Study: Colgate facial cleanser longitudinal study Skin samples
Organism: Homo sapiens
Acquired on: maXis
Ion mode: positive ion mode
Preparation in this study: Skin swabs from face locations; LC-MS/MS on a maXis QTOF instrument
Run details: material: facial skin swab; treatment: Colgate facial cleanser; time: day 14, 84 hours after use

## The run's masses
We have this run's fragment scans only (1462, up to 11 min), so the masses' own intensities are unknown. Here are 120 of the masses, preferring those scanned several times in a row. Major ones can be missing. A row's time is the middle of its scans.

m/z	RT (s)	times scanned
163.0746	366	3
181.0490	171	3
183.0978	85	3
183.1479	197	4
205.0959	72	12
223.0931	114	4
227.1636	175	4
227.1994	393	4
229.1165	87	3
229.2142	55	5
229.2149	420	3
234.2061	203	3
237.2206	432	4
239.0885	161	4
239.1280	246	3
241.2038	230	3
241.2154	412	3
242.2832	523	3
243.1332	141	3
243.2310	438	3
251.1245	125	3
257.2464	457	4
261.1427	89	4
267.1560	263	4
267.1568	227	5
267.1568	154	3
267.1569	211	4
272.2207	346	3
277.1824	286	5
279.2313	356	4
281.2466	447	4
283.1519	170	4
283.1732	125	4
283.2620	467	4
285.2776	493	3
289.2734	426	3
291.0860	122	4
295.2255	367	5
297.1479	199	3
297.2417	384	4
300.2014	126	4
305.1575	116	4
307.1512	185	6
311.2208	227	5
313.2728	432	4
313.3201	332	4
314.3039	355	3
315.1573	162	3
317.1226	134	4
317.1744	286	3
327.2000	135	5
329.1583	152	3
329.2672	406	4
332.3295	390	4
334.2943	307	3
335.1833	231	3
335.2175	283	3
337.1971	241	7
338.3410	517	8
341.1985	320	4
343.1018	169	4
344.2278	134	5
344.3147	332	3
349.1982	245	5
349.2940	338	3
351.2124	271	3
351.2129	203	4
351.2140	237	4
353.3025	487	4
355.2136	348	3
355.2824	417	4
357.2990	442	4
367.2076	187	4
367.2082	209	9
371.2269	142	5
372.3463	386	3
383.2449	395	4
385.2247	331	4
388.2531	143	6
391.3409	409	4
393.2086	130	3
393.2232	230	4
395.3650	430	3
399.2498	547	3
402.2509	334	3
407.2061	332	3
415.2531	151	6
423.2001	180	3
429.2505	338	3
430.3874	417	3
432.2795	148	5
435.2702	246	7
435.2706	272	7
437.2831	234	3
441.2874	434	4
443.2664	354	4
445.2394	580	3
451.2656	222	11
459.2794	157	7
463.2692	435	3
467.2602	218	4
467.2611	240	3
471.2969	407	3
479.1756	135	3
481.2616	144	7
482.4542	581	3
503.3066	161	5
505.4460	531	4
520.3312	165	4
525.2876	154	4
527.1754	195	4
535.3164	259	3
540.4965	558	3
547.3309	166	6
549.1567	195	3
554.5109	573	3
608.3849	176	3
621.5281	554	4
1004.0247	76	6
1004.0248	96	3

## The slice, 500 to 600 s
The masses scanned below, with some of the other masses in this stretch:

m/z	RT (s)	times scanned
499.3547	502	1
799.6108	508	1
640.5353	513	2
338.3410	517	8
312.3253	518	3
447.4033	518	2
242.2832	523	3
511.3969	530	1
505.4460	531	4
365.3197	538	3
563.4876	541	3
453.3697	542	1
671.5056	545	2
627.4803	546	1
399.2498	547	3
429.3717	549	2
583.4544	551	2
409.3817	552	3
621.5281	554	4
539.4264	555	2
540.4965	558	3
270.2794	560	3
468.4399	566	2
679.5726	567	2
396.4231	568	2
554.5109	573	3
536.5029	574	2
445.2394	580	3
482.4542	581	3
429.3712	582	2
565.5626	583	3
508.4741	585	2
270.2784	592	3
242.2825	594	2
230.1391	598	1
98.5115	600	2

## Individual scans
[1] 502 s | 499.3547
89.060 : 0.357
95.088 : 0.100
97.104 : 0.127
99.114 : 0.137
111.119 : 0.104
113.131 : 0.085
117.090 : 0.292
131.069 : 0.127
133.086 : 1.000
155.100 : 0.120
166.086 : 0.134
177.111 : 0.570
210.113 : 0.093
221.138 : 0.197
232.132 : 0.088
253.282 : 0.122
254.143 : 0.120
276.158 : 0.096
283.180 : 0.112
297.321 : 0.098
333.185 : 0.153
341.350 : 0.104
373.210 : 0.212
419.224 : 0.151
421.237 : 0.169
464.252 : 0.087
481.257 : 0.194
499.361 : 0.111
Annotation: By mass alone: 89.060 C4H9O2+.

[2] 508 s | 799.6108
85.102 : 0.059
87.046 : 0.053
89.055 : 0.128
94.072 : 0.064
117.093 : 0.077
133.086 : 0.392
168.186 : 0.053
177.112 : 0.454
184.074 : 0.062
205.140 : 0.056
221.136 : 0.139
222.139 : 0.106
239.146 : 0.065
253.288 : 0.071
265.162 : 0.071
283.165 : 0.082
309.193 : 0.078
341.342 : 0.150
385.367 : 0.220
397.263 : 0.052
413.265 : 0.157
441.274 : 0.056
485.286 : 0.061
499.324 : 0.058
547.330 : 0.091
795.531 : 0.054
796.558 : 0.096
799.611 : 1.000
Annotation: Ion formula probably C42H87O13+. (p = 0.58).
Peak assignments:
- 85.102 C6H13+
- 133.086 C6H13O3+
- 177.112 C8H17O4+
- 221.136 C10H21O5+
- 253.288 C18H37+
- 265.162 C12H25O6+
- 341.342 C22H45O2+
- 385.367 C24H49O3+
- 413.265 C26H37O4+
- 547.330 C24H51O13+
- 799.611 C42H87O13+ precursor
Structure candidates for C42H86O13 [M+H]+, most likely first:
- 0.14 CCCCCCCCCCCCCCCCCCOCCOCCOCCOCCOCCOCCOCCOCCOCCOCCOCCOCCO
- 0.86 other

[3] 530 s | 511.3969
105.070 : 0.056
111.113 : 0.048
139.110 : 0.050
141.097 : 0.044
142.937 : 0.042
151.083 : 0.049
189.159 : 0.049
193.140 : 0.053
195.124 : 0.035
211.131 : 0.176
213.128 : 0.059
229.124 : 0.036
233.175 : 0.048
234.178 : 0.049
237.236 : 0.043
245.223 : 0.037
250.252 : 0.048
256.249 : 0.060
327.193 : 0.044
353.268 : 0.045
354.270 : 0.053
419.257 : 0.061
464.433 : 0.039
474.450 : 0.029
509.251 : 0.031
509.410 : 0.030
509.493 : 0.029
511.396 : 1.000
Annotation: By mass alone: 105.070 C8H9+.

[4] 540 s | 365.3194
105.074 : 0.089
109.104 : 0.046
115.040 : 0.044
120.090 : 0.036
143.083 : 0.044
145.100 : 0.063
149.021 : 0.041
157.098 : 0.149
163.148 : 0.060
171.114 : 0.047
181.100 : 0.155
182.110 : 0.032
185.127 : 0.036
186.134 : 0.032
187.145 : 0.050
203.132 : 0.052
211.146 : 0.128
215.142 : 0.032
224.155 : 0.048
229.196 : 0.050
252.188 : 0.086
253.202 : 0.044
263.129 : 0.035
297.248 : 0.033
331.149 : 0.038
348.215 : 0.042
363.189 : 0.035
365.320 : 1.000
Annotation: Ion formula probably C27H41+. A better scan would help confirm this.

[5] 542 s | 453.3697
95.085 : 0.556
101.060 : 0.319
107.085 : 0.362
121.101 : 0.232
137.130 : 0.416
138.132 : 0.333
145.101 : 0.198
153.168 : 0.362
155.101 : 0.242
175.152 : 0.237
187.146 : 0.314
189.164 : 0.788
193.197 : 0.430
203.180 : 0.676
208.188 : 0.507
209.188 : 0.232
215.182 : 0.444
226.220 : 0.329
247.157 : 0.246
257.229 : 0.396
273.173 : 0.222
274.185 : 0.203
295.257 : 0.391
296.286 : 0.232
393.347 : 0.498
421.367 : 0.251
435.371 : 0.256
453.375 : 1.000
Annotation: Ion formula probably C31H49O2+. Some main peaks are unassigned, so the spectrum may be mixed.

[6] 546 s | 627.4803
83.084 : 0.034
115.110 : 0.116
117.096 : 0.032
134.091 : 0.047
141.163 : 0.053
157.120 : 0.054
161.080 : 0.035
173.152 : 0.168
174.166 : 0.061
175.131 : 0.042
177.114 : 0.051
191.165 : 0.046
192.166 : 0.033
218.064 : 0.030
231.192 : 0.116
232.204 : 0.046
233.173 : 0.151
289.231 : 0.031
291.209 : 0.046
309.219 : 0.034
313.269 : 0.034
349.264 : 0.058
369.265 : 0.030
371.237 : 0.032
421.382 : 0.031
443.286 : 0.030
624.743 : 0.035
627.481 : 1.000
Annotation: By mass alone: 141.163 C10H21+, 83.084 C6H11+.

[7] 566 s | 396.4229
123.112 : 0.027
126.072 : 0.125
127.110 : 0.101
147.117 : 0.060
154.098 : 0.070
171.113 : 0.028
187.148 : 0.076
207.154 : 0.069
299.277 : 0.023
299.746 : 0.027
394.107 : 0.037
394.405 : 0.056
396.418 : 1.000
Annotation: Ion formula probably C26H54NO+. A better scan would help confirm this.

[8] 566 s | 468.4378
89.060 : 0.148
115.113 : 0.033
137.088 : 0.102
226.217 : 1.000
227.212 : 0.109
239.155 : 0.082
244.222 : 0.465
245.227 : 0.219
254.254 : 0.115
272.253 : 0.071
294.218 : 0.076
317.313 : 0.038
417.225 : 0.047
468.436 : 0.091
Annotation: Ion formula probably C29H58NO3+. A better scan would help confirm this. (p = 0.88).
Peak assignments:
- 226.217 C14H28NO+
- 468.436 C29H58NO3+ precursor

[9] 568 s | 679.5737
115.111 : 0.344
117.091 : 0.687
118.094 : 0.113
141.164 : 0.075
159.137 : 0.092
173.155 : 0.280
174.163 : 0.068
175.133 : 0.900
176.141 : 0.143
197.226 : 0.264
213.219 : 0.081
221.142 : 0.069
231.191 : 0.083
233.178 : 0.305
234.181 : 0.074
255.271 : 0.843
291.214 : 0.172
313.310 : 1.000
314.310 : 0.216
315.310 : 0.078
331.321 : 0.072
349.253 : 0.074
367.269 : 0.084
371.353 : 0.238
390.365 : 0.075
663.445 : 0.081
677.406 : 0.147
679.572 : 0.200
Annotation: By mass alone: 141.164 C10H21+.

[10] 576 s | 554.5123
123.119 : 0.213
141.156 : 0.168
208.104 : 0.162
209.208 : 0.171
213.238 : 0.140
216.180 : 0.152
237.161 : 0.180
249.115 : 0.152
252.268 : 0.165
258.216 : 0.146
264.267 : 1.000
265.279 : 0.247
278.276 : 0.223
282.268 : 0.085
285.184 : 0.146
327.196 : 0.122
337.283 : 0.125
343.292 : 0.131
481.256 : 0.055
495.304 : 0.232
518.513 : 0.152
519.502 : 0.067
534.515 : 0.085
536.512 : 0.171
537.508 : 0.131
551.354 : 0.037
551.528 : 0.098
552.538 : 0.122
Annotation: A weak lead: Cer 34:1;O3, C34H67NO4, [M+H]+. Some main peaks are unassigned, so the spectrum may be mixed.

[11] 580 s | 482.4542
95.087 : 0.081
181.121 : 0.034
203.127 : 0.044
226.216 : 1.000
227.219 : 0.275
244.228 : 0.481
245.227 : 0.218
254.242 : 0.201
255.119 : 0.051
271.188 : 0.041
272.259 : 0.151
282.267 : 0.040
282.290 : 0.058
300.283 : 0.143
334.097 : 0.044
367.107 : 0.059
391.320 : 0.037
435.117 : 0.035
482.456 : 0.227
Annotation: Ion C30H60NO3+, likely [M+H]+ of C30H59NO3; structure open. (p = 0.89). Class: Fatty Acyls. A better scan would help confirm this.
Peak assignments:
- 226.216 C14H28NO+
- 244.228 C14H30NO2+
- 245.227 C18H29+
- 272.259 C16H34NO2+
- 482.456 C30H60NO3+ precursor

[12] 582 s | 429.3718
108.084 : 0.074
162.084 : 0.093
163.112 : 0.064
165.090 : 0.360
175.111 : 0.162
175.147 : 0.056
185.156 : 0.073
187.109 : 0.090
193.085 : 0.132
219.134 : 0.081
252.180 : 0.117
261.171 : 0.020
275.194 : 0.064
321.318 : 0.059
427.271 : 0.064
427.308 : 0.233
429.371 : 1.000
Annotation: Ion formula probably C29H49O2+.

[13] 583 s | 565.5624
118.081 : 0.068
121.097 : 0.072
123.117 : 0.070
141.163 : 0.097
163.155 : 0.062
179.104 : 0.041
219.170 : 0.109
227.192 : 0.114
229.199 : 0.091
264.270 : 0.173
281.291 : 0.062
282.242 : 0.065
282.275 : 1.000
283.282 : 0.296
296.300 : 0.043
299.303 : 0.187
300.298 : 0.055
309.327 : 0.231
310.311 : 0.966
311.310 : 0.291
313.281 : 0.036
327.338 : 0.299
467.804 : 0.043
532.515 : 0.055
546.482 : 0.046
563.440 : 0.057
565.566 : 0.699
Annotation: Ion formula C36H73N2O2+; adduct and structure open. (p = 0.97). Class: Fatty Acyls. A better scan would help confirm this.
Peak assignments:
- 121.097 C4H13N2O2+
- 123.117 C9H15+
- 141.163 C10H21+
- 264.270 C18H34N+
- 282.242 C17H32NO2+
- 299.303 C18H39N2O+
- 309.327 C20H41N2+
- 310.311 C20H40NO+
- 327.338 C20H43N2O+
- 565.566 C36H73N2O2+ precursor

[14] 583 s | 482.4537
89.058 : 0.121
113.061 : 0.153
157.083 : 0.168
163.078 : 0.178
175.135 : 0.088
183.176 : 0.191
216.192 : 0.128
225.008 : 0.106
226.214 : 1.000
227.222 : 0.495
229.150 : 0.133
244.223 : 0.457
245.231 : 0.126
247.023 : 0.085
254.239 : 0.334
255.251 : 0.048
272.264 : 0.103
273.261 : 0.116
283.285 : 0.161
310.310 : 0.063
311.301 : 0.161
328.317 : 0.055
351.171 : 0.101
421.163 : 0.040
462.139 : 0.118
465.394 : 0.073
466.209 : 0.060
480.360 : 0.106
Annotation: Ion formula C30H60NO3+; adduct and structure open. A better scan would help confirm this. Some main peaks are unassigned, so the spectrum may be mixed.

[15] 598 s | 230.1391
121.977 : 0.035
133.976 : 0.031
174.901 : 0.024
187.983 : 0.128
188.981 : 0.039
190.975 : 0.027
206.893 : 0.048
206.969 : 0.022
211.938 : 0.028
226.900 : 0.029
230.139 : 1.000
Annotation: Ion formula probably C12H16N5+. Another ion of the same compound would help confirm this.

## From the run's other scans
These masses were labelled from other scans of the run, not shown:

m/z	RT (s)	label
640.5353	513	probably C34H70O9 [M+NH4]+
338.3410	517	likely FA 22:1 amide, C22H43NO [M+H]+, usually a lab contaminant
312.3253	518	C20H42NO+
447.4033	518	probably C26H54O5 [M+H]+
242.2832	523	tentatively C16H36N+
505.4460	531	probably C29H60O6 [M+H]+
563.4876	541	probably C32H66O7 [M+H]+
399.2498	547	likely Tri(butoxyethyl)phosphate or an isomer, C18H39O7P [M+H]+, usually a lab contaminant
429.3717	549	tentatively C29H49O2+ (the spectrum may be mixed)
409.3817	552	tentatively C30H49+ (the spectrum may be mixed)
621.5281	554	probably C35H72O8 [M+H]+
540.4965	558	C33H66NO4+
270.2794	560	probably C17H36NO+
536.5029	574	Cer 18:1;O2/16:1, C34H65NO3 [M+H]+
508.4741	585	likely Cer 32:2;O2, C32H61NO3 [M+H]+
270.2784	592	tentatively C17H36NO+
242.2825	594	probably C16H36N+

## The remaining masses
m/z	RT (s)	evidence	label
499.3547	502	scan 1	unlabelled
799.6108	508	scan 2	tentatively C42H87O13+
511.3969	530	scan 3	unlabelled
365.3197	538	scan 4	tentatively C27H41+
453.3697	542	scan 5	tentatively C31H49O2+ (the spectrum may be mixed)
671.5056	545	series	probably a PEG-type polymer or detergent, one of a series with steps of C2H4O
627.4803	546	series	probably a PEG-type polymer or detergent, one of a series with steps of C2H4O
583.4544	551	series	probably a PEG-type polymer or detergent, one of a series with steps of C2H4O
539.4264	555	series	probably a PEG-type polymer or detergent, one of a series with steps of C2H4O
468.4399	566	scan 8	tentatively C29H58NO3+
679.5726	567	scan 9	unlabelled
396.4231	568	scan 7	tentatively C26H54NO+
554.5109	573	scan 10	tentatively Cer 34:1;O3, C34H67NO4 [M+H]+ (the spectrum may be mixed)
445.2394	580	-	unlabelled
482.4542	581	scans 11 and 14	probably C30H59NO3 [M+H]+
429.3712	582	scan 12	tentatively C29H49O2+
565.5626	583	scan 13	probably C36H73N2O2+
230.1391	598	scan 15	tentatively C12H16N5+
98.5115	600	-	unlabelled